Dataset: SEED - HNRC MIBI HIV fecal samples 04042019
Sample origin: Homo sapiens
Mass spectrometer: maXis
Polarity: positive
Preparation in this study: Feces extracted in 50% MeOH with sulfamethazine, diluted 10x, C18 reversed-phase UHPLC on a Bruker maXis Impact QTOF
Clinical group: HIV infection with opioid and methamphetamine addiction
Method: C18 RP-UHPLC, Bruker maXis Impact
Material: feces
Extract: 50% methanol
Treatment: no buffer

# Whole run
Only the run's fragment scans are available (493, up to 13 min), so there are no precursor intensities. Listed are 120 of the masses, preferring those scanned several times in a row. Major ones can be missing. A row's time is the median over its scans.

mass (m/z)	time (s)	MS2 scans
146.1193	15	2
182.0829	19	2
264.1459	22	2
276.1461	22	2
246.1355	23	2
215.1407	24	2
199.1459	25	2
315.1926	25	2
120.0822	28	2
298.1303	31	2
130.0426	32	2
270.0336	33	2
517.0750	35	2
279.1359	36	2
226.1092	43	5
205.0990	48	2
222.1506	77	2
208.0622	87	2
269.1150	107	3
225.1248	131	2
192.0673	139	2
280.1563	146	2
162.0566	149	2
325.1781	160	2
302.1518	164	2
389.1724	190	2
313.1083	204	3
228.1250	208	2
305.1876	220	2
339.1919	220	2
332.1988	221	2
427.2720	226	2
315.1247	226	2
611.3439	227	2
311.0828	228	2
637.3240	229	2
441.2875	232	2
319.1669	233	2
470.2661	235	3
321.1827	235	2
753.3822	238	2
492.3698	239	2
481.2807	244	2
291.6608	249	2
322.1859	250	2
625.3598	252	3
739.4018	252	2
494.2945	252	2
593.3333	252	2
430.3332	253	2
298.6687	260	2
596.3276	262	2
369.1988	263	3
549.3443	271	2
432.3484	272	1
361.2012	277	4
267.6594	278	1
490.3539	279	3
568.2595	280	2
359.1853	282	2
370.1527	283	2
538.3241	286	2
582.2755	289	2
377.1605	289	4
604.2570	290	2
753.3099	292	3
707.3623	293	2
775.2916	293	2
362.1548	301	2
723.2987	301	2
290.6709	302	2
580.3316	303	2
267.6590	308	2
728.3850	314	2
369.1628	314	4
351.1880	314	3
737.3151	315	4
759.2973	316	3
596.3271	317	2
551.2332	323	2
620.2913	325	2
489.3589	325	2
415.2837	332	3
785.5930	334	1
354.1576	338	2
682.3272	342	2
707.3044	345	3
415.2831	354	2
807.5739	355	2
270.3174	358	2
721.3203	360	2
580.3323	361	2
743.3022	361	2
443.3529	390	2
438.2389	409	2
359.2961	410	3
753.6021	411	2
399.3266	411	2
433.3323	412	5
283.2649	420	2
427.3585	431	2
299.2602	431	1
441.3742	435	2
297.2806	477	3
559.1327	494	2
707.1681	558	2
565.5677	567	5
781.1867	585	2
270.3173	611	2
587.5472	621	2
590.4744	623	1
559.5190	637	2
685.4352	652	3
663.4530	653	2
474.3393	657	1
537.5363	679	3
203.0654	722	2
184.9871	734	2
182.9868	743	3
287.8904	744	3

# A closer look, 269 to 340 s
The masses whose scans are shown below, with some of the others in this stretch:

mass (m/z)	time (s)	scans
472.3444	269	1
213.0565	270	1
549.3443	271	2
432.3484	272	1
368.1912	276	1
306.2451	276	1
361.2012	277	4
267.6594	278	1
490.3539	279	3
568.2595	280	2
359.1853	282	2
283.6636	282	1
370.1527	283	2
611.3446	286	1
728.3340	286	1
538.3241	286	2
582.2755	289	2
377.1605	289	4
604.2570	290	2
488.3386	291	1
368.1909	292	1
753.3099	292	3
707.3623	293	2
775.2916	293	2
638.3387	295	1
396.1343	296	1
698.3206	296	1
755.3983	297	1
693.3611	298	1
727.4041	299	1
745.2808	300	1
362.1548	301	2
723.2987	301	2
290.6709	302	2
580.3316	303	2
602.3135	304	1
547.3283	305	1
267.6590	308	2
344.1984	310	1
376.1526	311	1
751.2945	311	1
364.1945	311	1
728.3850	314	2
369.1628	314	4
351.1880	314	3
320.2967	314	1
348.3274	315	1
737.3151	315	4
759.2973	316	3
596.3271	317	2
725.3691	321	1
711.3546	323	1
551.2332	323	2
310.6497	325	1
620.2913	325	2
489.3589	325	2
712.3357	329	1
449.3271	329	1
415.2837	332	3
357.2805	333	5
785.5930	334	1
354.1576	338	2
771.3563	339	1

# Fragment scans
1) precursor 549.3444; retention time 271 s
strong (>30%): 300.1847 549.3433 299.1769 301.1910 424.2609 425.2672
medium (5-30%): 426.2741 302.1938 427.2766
Likely formula C32H44N4O4 ([M+H]+, ion C32H45N4O4+). Estimated probability 0.89. Likely class: Tetrapyrroles and derivatives. A better scan would help confirm this.
Assigned peaks:
424.2609: C25H34N3O3+
425.2672: C29H33N2O+
549.3433: C32H45N4O4+ precursor

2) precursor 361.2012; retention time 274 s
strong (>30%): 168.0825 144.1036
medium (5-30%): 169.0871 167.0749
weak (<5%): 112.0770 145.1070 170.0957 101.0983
Best ion formula, uncertain: C19H30NaO5+. Another ion of the same compound would help confirm this. Much of the strong signal is not assigned to this ion.

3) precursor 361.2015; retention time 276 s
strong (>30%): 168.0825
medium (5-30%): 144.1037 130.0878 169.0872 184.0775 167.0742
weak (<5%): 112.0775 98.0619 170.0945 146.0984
Best ion formula, uncertain: C19H30NaO5+. Another ion of the same compound would help confirm this. Much of the strong signal is not assigned to this ion.

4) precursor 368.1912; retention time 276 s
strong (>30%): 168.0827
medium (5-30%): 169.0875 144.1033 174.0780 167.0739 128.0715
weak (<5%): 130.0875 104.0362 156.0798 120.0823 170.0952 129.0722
Likely formula C19H29NO4S ([M+H]+, ion C19H30NO4S+). A better scan would help confirm this. Estimated probability 0.77.
Assigned peaks:
128.0715: C6H10NO2+
130.0875: C6H12NO2+
144.1033: C7H14NO2+
168.0827: C12H10N+
174.0780: C7H12NO4+

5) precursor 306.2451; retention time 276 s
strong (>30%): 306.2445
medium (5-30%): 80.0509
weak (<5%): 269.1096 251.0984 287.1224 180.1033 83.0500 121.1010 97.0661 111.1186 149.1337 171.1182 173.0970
Ion formula C19H32NO2+; adduct and structure open. Estimated probability 0.99.
Assigned peaks:
80.0509: C5H6N+
83.0500: C5H7O+
97.0661: C6H9O+
111.1186: C8H15+
121.1010: C9H13+
149.1337: C11H17+
180.1033: C10H14NO2+
306.2445: C19H32NO2+ precursor

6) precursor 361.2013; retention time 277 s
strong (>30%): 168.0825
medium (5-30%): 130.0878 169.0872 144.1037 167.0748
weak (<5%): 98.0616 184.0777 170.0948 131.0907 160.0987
Best ion formula, uncertain: C19H30NaO5+. Another ion of the same compound would help confirm this. Much of the strong signal is not assigned to this ion.

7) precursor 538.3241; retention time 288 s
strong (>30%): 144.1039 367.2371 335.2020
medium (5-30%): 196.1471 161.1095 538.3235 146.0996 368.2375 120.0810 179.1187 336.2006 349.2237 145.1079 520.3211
[M+H]+ of C26H43N5O7, probably COC(=O)NC(C(=O)NNCC(O)C(Cc1ccccc1)NC(=O)C(NC(=O)OC)C(C)(C)C)C(C)(C)C. Estimated probability 0.75. Likely class: Carboxylic acids and derivatives.
Structure candidates for C26H43N5O7 [M+H]+, most likely first:
COC(=O)NC(C(=O)NNCC(O)C(Cc1ccccc1)NC(=O)C(NC(=O)OC)C(C)(C)C)C(C)(C)C (0.75)
not listed (0.25)
Assigned peaks:
120.0810: C8H10N+
144.1039: C7H14NO2+ (*C(NC(=O)OC)C(C)(C)C)
146.0996: C10H12N+
161.1095: C10H13N2+
179.1187: C10H15N2O+
196.1471: C10H18N3O+
367.2371: C18H31N4O4+
520.3211: C26H42N5O6+ loss of H2O
538.3235: C26H44N5O7+ precursor

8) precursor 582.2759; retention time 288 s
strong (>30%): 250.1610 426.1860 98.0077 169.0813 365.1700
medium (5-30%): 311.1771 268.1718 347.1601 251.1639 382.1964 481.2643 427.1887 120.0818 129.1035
[M+H]+ of C30H39N5O5S; best candidate, uncertain: CNC(=O)NC(C(=O)NC(Cc1ccccc1)CC(O)C(Cc1ccccc1)NC(=O)OCc1cncs1)C(C)C. Estimated probability 0.65. Likely class: Carboxylic acids and derivatives.
Structure candidates for C30H39N5O5S [M+H]+, most likely first:
CNC(=O)NC(C(=O)NC(Cc1ccccc1)CC(O)C(Cc1ccccc1)NC(=O)OCc1cncs1)C(C)C (0.65)
not listed (0.35)
Assigned peaks:
98.0077: C4H4NS+
120.0818: C8H10N+
129.1035: C6H13N2O+
169.0813: C8H13N2S+

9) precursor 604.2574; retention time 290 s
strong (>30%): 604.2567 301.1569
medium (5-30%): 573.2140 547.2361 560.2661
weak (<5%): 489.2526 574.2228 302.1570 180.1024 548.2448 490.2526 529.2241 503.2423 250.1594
Appears at about the same time as scan 8, and the two masses fit one molecule, C30H39N5O5S, as [M+H]+ there and [M+Na]+ here. [M+Na]+ of C30H39N5O5S; best candidate, uncertain: CNC(=O)NC(C(=O)NC(Cc1ccccc1)CC(O)C(Cc1ccccc1)NC(=O)OCc1cncs1)C(C)C. Estimated probability 0.58. Likely class: Carboxylic acids and derivatives. Another ion of the same compound would help confirm this.
Assigned peaks:
547.2361: C28H36N4NaO4S+ loss of C2H3NO
573.2140: C29H34N4NaO5S+ loss of CH5N
604.2567: C30H39N5NaO5S+ precursor

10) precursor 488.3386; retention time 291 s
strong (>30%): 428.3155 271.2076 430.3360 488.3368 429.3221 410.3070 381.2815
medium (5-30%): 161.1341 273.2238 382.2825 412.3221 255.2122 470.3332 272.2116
Likely formula C29H45NO5 ([M+H]+, ion C29H46NO5+). Estimated probability 0.93. Likely class: Steroids and steroid derivatives.
Assigned peaks:
161.1341: C12H17+
255.2122: C19H27+
271.2076: C19H27O+
273.2238: C19H29O+
381.2815: C26H37O2+
410.3070: C27H40NO2+ loss of C2H6O3
428.3155: C27H42NO3+ loss of C2H4O2
430.3360: C27H44NO3+ loss of C2H2O2
470.3332: C29H44NO4+ loss of H2O
488.3368: C29H46NO5+ precursor

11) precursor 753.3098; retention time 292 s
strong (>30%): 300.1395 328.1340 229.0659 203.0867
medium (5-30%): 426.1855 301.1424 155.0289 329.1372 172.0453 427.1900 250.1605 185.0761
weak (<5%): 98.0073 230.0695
[M+H]+ of C37H48N6O7S2; best candidate, uncertain: CC(C)C(NC(=O)N(C)Cc1csc(C(C)(O)CO)n1)C(=O)NC(Cc1ccccc1)CC(O)C(Cc1ccccc1)NC(=O)OCc1cncs1. Estimated probability 0.63. Likely class: Carboxylic acids and derivatives.
Structure candidates for C37H48N6O7S2 [M+H]+, most likely first:
CC(C)C(NC(=O)N(C)Cc1csc(C(C)(O)CO)n1)C(=O)NC(Cc1ccccc1)CC(O)C(Cc1ccccc1)NC(=O)OCc1cncs1 (0.63)
CC(C)C(NC(=O)N(C)Cc1csc(C(C)(C)OO)n1)C(=O)NC(Cc1ccccc1)CC(O)C(Cc1ccccc1)NC(=O)OCc1cncs1 (0.08)
not listed (0.29)
Assigned peaks:
98.0073: C4H4NS+
155.0289: C6H7N2OS+
185.0761: C8H13N2OS+

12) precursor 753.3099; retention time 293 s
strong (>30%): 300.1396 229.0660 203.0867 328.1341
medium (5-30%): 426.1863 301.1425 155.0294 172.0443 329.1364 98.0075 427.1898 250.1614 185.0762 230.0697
[M+H]+ of C37H48N6O7S2; best candidate, uncertain: CC(C)C(NC(=O)N(C)Cc1csc(C(C)(O)CO)n1)C(=O)NC(Cc1ccccc1)CC(O)C(Cc1ccccc1)NC(=O)OCc1cncs1. Estimated probability 0.63. Likely class: Carboxylic acids and derivatives.
Structure candidates for C37H48N6O7S2 [M+H]+, most likely first:
CC(C)C(NC(=O)N(C)Cc1csc(C(C)(O)CO)n1)C(=O)NC(Cc1ccccc1)CC(O)C(Cc1ccccc1)NC(=O)OCc1cncs1 (0.63)
CC(C)C(NC(=O)N(C)Cc1csc(C(C)(C)OO)n1)C(=O)NC(Cc1ccccc1)CC(O)C(Cc1ccccc1)NC(=O)OCc1cncs1 (0.08)
not listed (0.29)
Assigned peaks:
98.0075: C4H4NS+
155.0294: C6H7N2OS+
172.0443: C7H10NO2S+
185.0762: C8H13N2OS+

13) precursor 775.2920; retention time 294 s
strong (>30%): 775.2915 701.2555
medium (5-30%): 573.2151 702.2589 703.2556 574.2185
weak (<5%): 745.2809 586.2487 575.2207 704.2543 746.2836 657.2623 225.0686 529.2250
Comes out with scan 11, and together they fit one molecule, C37H48N6O7S2, as [M+H]+ there and [M+Na]+ here. That would make the ion C37H48N6NaO7S2+.
Structure candidates for C37H48N6O7S2 [M+Na]+, most likely first:
CC(C)C(NC(=O)N(C)Cc1csc(C(C)(O)CO)n1)C(=O)NC(Cc1ccccc1)CC(O)C(Cc1ccccc1)NC(=O)OCc1cncs1 (0.38)
CC(C)C(NC(=O)N(C)Cc1csc(C(C)(C)OO)n1)C(=O)NC(Cc1ccccc1)CC(O)C(Cc1ccccc1)NC(=O)OCc1cncs1 (0.28)
not listed (0.34)

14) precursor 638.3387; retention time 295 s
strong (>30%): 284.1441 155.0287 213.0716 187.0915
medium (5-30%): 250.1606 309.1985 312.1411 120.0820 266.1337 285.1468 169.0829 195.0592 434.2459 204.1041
Likely formula C34H47N5O5S ([M+H]+, ion C34H48N5O5S+). Estimated probability 0.79. Likely class: Carboxylic acids and derivatives.
Structure candidates for C34H47N5O5S [M+H]+, most likely first:
CC(=O)NC(Cc1ccccc1)C(O)CC(Cc1ccccc1)NC(=O)C(NC(=O)N(C)Cc1csc(C(C)(C)O)n1)C(C)C (in silico) (0.12)
CC(=O)NC(Cc1ccccc1)CC(O)C(Cc1ccccc1)NC(=O)C(NC(=O)N(C)Cc1csc(C(C)(C)O)n1)C(C)C (in silico) (0.04)
not listed (0.84)
Assigned peaks:
120.0820: C8H10N+
155.0287: C6H7N2OS+
187.0915: C8H15N2OS+
204.1041: C12H14NO2+

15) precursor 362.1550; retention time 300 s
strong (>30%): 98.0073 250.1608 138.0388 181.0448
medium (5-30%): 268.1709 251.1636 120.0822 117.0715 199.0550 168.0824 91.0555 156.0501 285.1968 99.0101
Candidate ion formulas, none certain: C18H24N3O3S+, score 0.55. The first would be C18H23N3O3S as [M+H]+. If C18H24N3O3S+: assigned product ions: 181.0448 C8H9N2OS+, 156.0501 C7H10NOS+, 138.0388 C7H8NS+, 120.0822 C8H10N+, 117.0715 C9H9+, 98.0073 C4H4NS+, 91.0555 C7H7+.

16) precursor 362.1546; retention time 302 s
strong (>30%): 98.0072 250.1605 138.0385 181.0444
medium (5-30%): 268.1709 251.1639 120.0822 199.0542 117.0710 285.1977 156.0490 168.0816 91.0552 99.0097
Candidate ion formulas, none certain: C18H24N3O3S+, score 0.54. The first would be C18H23N3O3S as [M+H]+. If C18H24N3O3S+: assigned ions: 181.0444 C8H9N2OS+, 156.0490 C7H10NOS+, 138.0385 C7H8NS+, 120.0822 C8H10N+, 117.0710 C9H9+, 98.0072 C4H4NS+, 91.0552 C7H7+.

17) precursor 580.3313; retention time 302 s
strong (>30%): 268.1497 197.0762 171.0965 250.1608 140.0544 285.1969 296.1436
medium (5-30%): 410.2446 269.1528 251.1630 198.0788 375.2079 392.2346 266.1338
[M+H]+ of C32H45N5O3S; a weak lead is CC(C)c1nc(CN(C)C(=O)NC(C(=O)NC(Cc2ccccc2)CC(O)C(N)Cc2ccccc2)C(C)C)cs1 or something close to it. Estimated probability 0.52. Likely class: Carboxylic acids and derivatives.
Structure candidates for C32H45N5O3S [M+H]+, most likely first:
CC(C)c1nc(CN(C)C(=O)NC(C(=O)NC(Cc2ccccc2)CC(O)C(N)Cc2ccccc2)C(C)C)cs1 (0.48)
not listed (0.52)
Assigned peaks:
140.0544: C7H10NS+
171.0965: C8H15N2S+
197.0762: C9H13N2OS+
375.2079: C24H27N2O2+
392.2346: C24H30N3O2+

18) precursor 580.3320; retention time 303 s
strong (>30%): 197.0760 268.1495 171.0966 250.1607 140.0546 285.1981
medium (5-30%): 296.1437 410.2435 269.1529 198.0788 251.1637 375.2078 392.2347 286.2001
[M+H]+ of C32H45N5O3S; a weak lead is CC(C)c1nc(CN(C)C(=O)NC(C(=O)NC(Cc2ccccc2)CC(O)C(N)Cc2ccccc2)C(C)C)cs1 or something close to it. Estimated probability 0.52. Likely class: Carboxylic acids and derivatives.
Structure candidates for C32H45N5O3S [M+H]+, most likely first:
CC(C)c1nc(CN(C)C(=O)NC(C(=O)NC(Cc2ccccc2)CC(O)C(N)Cc2ccccc2)C(C)C)cs1 (0.48)
not listed (0.52)
Assigned peaks:
140.0546: C7H10NS+
171.0966: C8H15N2S+
197.0760: C9H13N2OS+
375.2078: C24H27N2O2+
392.2347: C24H30N3O2+

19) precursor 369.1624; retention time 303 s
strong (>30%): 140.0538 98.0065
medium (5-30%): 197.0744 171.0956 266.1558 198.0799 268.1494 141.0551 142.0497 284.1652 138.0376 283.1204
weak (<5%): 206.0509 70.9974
Candidate ion formulas, none certain: C21H22FN2O3+, score 0.09.

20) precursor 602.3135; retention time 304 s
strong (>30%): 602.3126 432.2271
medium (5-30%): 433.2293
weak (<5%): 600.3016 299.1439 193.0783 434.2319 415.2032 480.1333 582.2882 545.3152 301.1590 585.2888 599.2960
Appears at about the same time as scan 17, and together they fit one molecule, C32H45N5O3S, as [M+H]+ there and [M+Na]+ here. [M+Na]+ of C32H45N5O3S; best candidate, uncertain: CC(C)c1nc(CN(C)C(=O)NC(C(=O)NC(Cc2ccccc2)CC(O)C(N)Cc2ccccc2)C(C)C)cs1. Estimated probability 0.68. Likely class: Carboxylic acids and derivatives.
Structure candidates for C32H45N5O3S [M+Na]+, most likely first:
CC(C)c1nc(CN(C)C(=O)NC(C(=O)NC(Cc2ccccc2)CC(O)C(N)Cc2ccccc2)C(C)C)cs1 (0.68)
not listed (0.32)

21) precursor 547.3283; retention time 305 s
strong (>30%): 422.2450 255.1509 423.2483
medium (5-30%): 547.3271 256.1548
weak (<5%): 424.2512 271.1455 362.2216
Likely formula C32H42N4O4 ([M+H]+, ion C32H43N4O4+). Estimated probability 0.80. Likely class: Tetrapyrroles and derivatives.
Assigned peaks:
255.1509: C16H19N2O+
422.2450: C25H32N3O3+
547.3271: C32H43N4O4+ precursor

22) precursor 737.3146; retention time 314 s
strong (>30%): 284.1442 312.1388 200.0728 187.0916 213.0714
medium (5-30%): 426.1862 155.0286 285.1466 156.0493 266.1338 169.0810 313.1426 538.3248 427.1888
[M+H]+ of C37H48N6O6S2; best candidate, uncertain: Hydroxy Ritonavir, CC(C)C(NC(=O)N(C)Cc1csc(C(C)(C)O)n1)C(=O)NC(Cc1ccccc1)CC(O)C(Cc1ccccc1)NC(=O)OCc1cncs1. Estimated probability 0.66. Likely class: Carboxylic acids and derivatives.
Structure candidates for C37H48N6O6S2 [M+H]+, most likely first:
Hydroxy Ritonavir, CC(C)C(NC(=O)N(C)Cc1csc(C(C)(C)O)n1)C(=O)NC(Cc1ccccc1)CC(O)C(Cc1ccccc1)NC(=O)OCc1cncs1 (0.66)
not listed (0.34)
Assigned peaks:
155.0286: C6H7N2OS+
156.0493: C7H10NOS+
169.0810: C8H13N2S+
187.0916: C8H15N2OS+

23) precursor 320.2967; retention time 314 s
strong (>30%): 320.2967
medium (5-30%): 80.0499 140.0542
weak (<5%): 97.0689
Likely formula C21H38NO ([M]+, ion C21H38NO+). Estimated probability 0.79. Likely class: Pyridines and derivatives. A better scan would help confirm this.
Structure candidates for C21H38NO [M]+, most likely first:
16-pyridin-1-ium-1-ylhexadecan-1-ol, OCCCCCCCCCCCCCCCC[n+]1ccccc1 (0.15)
not listed (0.85)
Assigned peaks:
80.0499: C5H6N+
320.2967: C21H38NO+ precursor

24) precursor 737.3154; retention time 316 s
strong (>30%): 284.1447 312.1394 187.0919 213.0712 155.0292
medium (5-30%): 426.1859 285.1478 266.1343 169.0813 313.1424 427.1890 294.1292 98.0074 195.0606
[M+H]+ of C37H48N6O6S2; best candidate, uncertain: Hydroxy Ritonavir, CC(C)C(NC(=O)N(C)Cc1csc(C(C)(C)O)n1)C(=O)NC(Cc1ccccc1)CC(O)C(Cc1ccccc1)NC(=O)OCc1cncs1. Estimated probability 0.67. Likely class: Carboxylic acids and derivatives.
Structure candidates for C37H48N6O6S2 [M+H]+, most likely first:
Hydroxy Ritonavir, CC(C)C(NC(=O)N(C)Cc1csc(C(C)(C)O)n1)C(=O)NC(Cc1ccccc1)CC(O)C(Cc1ccccc1)NC(=O)OCc1cncs1 (0.67)
not listed (0.33)
Assigned peaks:
98.0074: C4H4NS+
155.0292: C6H7N2OS+
169.0813: C8H13N2S+
187.0919: C8H15N2OS+
195.0606: C9H11N2OS+

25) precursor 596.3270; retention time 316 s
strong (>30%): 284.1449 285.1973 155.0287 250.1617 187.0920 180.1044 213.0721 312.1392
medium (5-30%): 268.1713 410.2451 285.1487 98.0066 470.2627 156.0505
[M+H]+ of C32H45N5O4S; a weak lead is CC(C)C(NC(=O)N(C)Cc1csc(C(C)(C)O)n1)C(=O)NC(Cc1ccccc1)CC(O)C(N)Cc1ccccc1 or something close to it. Estimated probability 0.52. Likely class: Carboxylic acids and derivatives.
Structure candidates for C32H45N5O4S [M+H]+, most likely first:
CC(C)C(NC(=O)N(C)Cc1csc(C(C)(C)O)n1)C(=O)NC(Cc1ccccc1)CC(O)C(N)Cc1ccccc1 (0.34)
CC(C)C1=NC(CN(C)C(=O)NC(C(=O)NC(Cc2ccccc2)CC(O)C(N)Cc2ccccc2)C(C)C)=CS1=O (0.04)
CC(C)c1scc(CN(C)C(=O)NC(C(=O)NC(Cc2ccccc2)CC(O)C(N)Cc2ccccc2)C(C)C)[n+]1[O-] (0.03)
not listed (0.59)
Assigned peaks:
98.0066: C4H4NS+
155.0287: C6H7N2OS+
156.0505: C7H10NOS+
180.1044: C10H14NO2+
187.0920: C8H15N2OS+

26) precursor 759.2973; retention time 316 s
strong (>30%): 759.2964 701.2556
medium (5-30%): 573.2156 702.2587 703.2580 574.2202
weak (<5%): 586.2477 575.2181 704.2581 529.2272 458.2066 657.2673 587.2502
Elutes with scan 22, and together they fit one molecule, C37H48N6O6S2, as [M+H]+ there and [M+Na]+ here. [M+Na]+ of C37H48N6O6S2; best candidate, uncertain: Hydroxy Ritonavir, CC(C)C(NC(=O)N(C)Cc1csc(C(C)(C)O)n1)C(=O)NC(Cc1ccccc1)CC(O)C(Cc1ccccc1)NC(=O)OCc1cncs1. Estimated probability 0.57. Likely class: Carboxylic acids and derivatives.
Structure candidates for C37H48N6O6S2 [M+Na]+, most likely first:
Hydroxy Ritonavir, CC(C)C(NC(=O)N(C)Cc1csc(C(C)(C)O)n1)C(=O)NC(Cc1ccccc1)CC(O)C(Cc1ccccc1)NC(=O)OCc1cncs1 (0.57)
not listed (0.43)

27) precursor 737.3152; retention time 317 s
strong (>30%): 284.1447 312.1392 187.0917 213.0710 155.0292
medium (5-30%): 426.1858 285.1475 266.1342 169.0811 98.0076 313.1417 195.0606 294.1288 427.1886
[M+H]+ of C37H48N6O6S2; best candidate, uncertain: Hydroxy Ritonavir, CC(C)C(NC(=O)N(C)Cc1csc(C(C)(C)O)n1)C(=O)NC(Cc1ccccc1)CC(O)C(Cc1ccccc1)NC(=O)OCc1cncs1. Estimated probability 0.67. Likely class: Carboxylic acids and derivatives.
Structure candidates for C37H48N6O6S2 [M+H]+, most likely first:
Hydroxy Ritonavir, CC(C)C(NC(=O)N(C)Cc1csc(C(C)(C)O)n1)C(=O)NC(Cc1ccccc1)CC(O)C(Cc1ccccc1)NC(=O)OCc1cncs1 (0.67)
not listed (0.33)
Assigned peaks:
98.0076: C4H4NS+
155.0292: C6H7N2OS+
169.0811: C8H13N2S+
187.0917: C8H15N2OS+
195.0606: C9H11N2OS+

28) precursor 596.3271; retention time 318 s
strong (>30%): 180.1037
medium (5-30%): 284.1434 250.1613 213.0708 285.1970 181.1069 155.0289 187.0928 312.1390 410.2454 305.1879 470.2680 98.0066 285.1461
[M+H]+ of C32H45N5O4S; best candidate, uncertain: CC(C)C(NC(=O)N(C)Cc1csc(C(C)(C)O)n1)C(=O)NC(Cc1ccccc1)CC(O)C(N)Cc1ccccc1. Estimated probability 0.67.
Structure candidates for C32H45N5O4S [M+H]+, most likely first:
CC(C)C(NC(=O)N(C)Cc1csc(C(C)(C)O)n1)C(=O)NC(Cc1ccccc1)CC(O)C(N)Cc1ccccc1 (0.67)
not listed (0.33)
Assigned peaks:
98.0066: C4H4NS+
155.0289: C6H7N2OS+
180.1037: C10H14NO2+
187.0928: C8H15N2OS+
305.1879: C17H25N2O3+

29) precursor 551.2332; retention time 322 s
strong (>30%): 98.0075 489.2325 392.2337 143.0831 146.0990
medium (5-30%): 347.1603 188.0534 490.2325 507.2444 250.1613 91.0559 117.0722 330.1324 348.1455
[M+H]+ of C29H34N4O5S; best candidate, uncertain: CC(C)C1NC(=O)N(C(Cc2ccccc2)CC(O)C(Cc2ccccc2)NC(=O)OCc2cncs2)C1=O. Estimated probability 0.68.
Structure candidates for C29H34N4O5S [M+H]+, most likely first:
CC(C)C1NC(=O)N(C(Cc2ccccc2)CC(O)C(Cc2ccccc2)NC(=O)OCc2cncs2)C1=O (0.68)
CC(C)C1NC(=O)N(C(Cc2ccccc2)CC(O)C(Cc2ccccc2)N(Cc2cncs2)C(=O)O)C1=O (0.05)
not listed (0.27)
Assigned peaks:
91.0559: C7H7+
98.0075: C4H4NS+
117.0722: C9H9+
143.0831: C6H11N2O2+
146.0990: C10H12N+
348.1455: C22H22NOS+
489.2325: C28H33N4O2S+ loss of CH2O3
507.2444: C28H35N4O3S+ loss of CO2

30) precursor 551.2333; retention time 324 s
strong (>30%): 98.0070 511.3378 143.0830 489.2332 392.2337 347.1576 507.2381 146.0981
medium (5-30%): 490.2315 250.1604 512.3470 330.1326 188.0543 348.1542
[M+H]+ of C29H34N4O5S; best candidate, uncertain: CC(C)C1NC(=O)N(C(Cc2ccccc2)CC(O)C(Cc2ccccc2)NC(=O)OCc2cncs2)C1=O. Estimated probability 0.64.
Structure candidates for C29H34N4O5S [M+H]+, most likely first:
CC(C)C1NC(=O)N(C(Cc2ccccc2)CC(O)C(Cc2ccccc2)NC(=O)OCc2cncs2)C1=O (0.64)
CC(C)C1NC(=O)N(C(Cc2ccccc2)CC(O)C(Cc2ccccc2)N(Cc2cncs2)C(=O)O)C1=O (0.05)
not listed (0.31)
Assigned peaks:
98.0070: C4H4NS+
143.0830: C6H11N2O2+
146.0981: C10H12N+
188.0543: C11H10NS+
348.1542: C21H22N3S+
489.2332: C28H33N4O2S+ loss of CH2O3

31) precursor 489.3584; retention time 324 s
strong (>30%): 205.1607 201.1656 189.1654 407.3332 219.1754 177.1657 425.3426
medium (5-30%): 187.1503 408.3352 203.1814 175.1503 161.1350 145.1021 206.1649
Tentative: euscaphic acid (C30H48O5, [M+H]+), CC1CCC2(C(=O)O)CCC3(C)C(=CCC4C5(C)CC(O)C(O)C(C)(C)C5CCC43C)C2C1(C)O, or a close isomer. Ambiguous: arjunic acid (CC1(C)CCC2(C(=O)O)CCC3(C)C(=CCC4C5(C)CC(O)C(O)C(C)(C)C5CCC43C)C2C1O) fits too. Compound class: Lipids and lipid-like molecules > Prenol lipids.
Assigned peaks:
145.1021: C11H13+
161.1350: C12H17+
175.1503: C13H19+
177.1657: C13H21+
187.1503: C14H19+
189.1654: C14H21+
201.1656: C15H21+
205.1607: C14H21O+
219.1754: C15H23O+
407.3332: C29H43O+
425.3426: C29H45O2+ loss of CH2O2 + H2O

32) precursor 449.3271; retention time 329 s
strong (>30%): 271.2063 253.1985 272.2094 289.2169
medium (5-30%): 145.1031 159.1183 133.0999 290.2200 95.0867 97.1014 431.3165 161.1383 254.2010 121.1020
Likely formula C27H44O5 ([M+H]+, ion C27H45O5+). Estimated probability 0.95. Likely class: Steroids and steroid derivatives.
Assigned peaks:
95.0867: C7H11+
97.1014: C7H13+
121.1020: C9H13+
145.1031: C11H13+
159.1183: C12H15+
271.2063: C19H27O+
289.2169: C19H29O2+
431.3165: C27H43O4+ loss of H2O

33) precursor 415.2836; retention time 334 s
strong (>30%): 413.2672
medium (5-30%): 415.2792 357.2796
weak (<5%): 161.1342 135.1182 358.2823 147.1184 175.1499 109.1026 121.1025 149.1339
Ion formula C24H40NaO4+; adduct and structure open.

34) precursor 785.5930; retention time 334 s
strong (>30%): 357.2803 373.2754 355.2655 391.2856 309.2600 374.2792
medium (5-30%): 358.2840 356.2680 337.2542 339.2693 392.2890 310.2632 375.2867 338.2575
Best ion formula, uncertain: C48H81O8+. Estimated probability 0.58.
Assigned peaks:
309.2600: C23H33+
337.2542: C24H33O+
339.2693: C24H35O+
355.2655: C24H35O2+
357.2803: C24H37O2+
373.2754: C24H37O3+
391.2856: C24H39O4+

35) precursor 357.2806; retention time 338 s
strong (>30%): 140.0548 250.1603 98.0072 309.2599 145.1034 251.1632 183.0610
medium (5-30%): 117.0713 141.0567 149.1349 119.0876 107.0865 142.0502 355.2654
Low-mass fragments fit 149.1349 C11H17+.

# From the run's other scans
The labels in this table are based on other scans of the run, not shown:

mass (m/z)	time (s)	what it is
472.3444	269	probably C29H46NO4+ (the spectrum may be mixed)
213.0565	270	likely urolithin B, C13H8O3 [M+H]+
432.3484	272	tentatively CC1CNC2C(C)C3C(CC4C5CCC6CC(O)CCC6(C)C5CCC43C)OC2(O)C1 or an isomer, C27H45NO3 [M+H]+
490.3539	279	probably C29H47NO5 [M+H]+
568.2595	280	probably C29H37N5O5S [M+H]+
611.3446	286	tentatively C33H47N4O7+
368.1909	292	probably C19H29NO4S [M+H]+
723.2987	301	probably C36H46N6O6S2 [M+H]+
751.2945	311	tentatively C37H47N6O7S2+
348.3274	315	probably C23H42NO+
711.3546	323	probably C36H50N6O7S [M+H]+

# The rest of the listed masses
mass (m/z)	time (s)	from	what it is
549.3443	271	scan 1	probably C32H44N4O4 [M+H]+
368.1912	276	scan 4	probably C19H29NO4S [M+H]+
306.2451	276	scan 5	C19H32NO2+
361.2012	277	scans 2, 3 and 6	tentatively C19H30NaO5+ (the spectrum may be mixed)
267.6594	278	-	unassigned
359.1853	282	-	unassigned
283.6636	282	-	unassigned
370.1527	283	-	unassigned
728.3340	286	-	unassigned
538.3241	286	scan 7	likely COC(=O)NC(C(=O)NNCC(O)C(Cc1ccccc1)NC(=O)C(NC(=O)OC)C(C)(C)C)C(C)(C)C, C26H43N5O7 [M+H]+
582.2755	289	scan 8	tentatively CNC(=O)NC(C(=O)NC(Cc1ccccc1)CC(O)C(Cc1ccccc1)NC(=O)OCc1cncs1)C(C)C, C30H39N5O5S [M+H]+
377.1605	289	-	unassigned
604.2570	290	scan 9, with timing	probably [M+Na]+ of the molecule that gives 582.2755 (C30H39N5O5S)
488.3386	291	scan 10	probably C29H45NO5 [M+H]+
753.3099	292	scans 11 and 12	tentatively CC(C)C(NC(=O)N(C)Cc1csc(C(C)(O)CO)n1)C(=O)NC(Cc1ccccc1)CC(O)C(Cc1ccccc1)NC(=O)OCc1cncs1, C37H48N6O7S2 [M+H]+
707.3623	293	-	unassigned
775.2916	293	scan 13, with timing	probably [M+Na]+ of the molecule that gives 753.3099 (C37H48N6O7S2)
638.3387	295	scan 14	probably C34H47N5O5S [M+H]+
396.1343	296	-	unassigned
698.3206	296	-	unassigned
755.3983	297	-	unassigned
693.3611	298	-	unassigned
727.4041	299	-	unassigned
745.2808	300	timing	probably [M+Na]+ of the molecule that gives 723.2987 (C36H46N6O6S2)
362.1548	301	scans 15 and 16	unassigned
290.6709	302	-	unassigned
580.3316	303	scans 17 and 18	tentatively CC(C)c1nc(CN(C)C(=O)NC(C(=O)NC(Cc2ccccc2)CC(O)C(N)Cc2ccccc2)C(C)C)cs1 or an isomer, C32H45N5O3S [M+H]+
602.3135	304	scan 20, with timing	probably [M+Na]+ of the molecule that gives 580.3316 (C32H45N5O3S)
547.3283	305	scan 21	probably C32H42N4O4 [M+H]+
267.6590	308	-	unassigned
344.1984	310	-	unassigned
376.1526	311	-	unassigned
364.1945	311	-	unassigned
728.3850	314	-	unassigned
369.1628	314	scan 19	unassigned
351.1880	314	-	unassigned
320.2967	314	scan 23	probably C21H38NO [M]+
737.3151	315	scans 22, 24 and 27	tentatively Hydroxy Ritonavir, C37H48N6O6S2 [M+H]+
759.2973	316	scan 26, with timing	probably [M+Na]+ of the molecule that gives 737.3151 (tentatively Hydroxy Ritonavir)
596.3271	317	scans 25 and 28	tentatively CC(C)C(NC(=O)N(C)Cc1csc(C(C)(C)O)n1)C(=O)NC(Cc1ccccc1)CC(O)C(N)Cc1ccccc1 or an isomer, C32H45N5O4S [M+H]+
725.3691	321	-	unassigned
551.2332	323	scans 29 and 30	tentatively CC(C)C1NC(=O)N(C(Cc2ccccc2)CC(O)C(Cc2ccccc2)NC(=O)OCc2cncs2)C1=O, C29H34N4O5S [M+H]+
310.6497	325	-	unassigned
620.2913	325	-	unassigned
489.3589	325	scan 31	tentatively euscaphic acid or an isomer, C30H48O5 [M+H]+
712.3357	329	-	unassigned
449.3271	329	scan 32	probably C27H44O5 [M+H]+
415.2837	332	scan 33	probably C24H40NaO4+
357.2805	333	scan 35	unassigned
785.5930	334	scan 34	tentatively C48H81O8+
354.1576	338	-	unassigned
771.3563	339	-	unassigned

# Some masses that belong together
- At 289 s, 2 masses probably come from one molecule, tentatively CNC(=O)NC(C(=O)NC(Cc1ccccc1)CC(O)C(Cc1ccccc1)NC(=O)OCc1cncs1)C(C)C (C30H39N5O5S): 582.2755 [M+H]+ and 604.2570 [M+Na]+.
- At 292 s, 2 masses probably come from one molecule, tentatively CC(C)C(NC(=O)N(C)Cc1csc(C(C)(O)CO)n1)C(=O)NC(Cc1ccccc1)CC(O)C(Cc1ccccc1)NC(=O)OCc1cncs1 (C37H48N6O7S2): 753.3099 [M+H]+ and 775.2916 [M+Na]+.
- At 301 s, 2 masses probably come from one molecule, C36H46N6O6S2: 723.2987 [M+H]+ and 745.2808 [M+Na]+.
- At 303 s, 2 masses probably come from one molecule, tentatively CC(C)c1nc(CN(C)C(=O)NC(C(=O)NC(Cc2ccccc2)CC(O)C(N)Cc2ccccc2)C(C)C)cs1 or an isomer (C32H45N5O3S): 580.3316 [M+H]+ and 602.3135 [M+Na]+.
- At 315 s, 2 masses probably come from one molecule, tentatively Hydroxy Ritonavir (C37H48N6O6S2): 737.3151 [M+H]+ and 759.2973 [M+Na]+.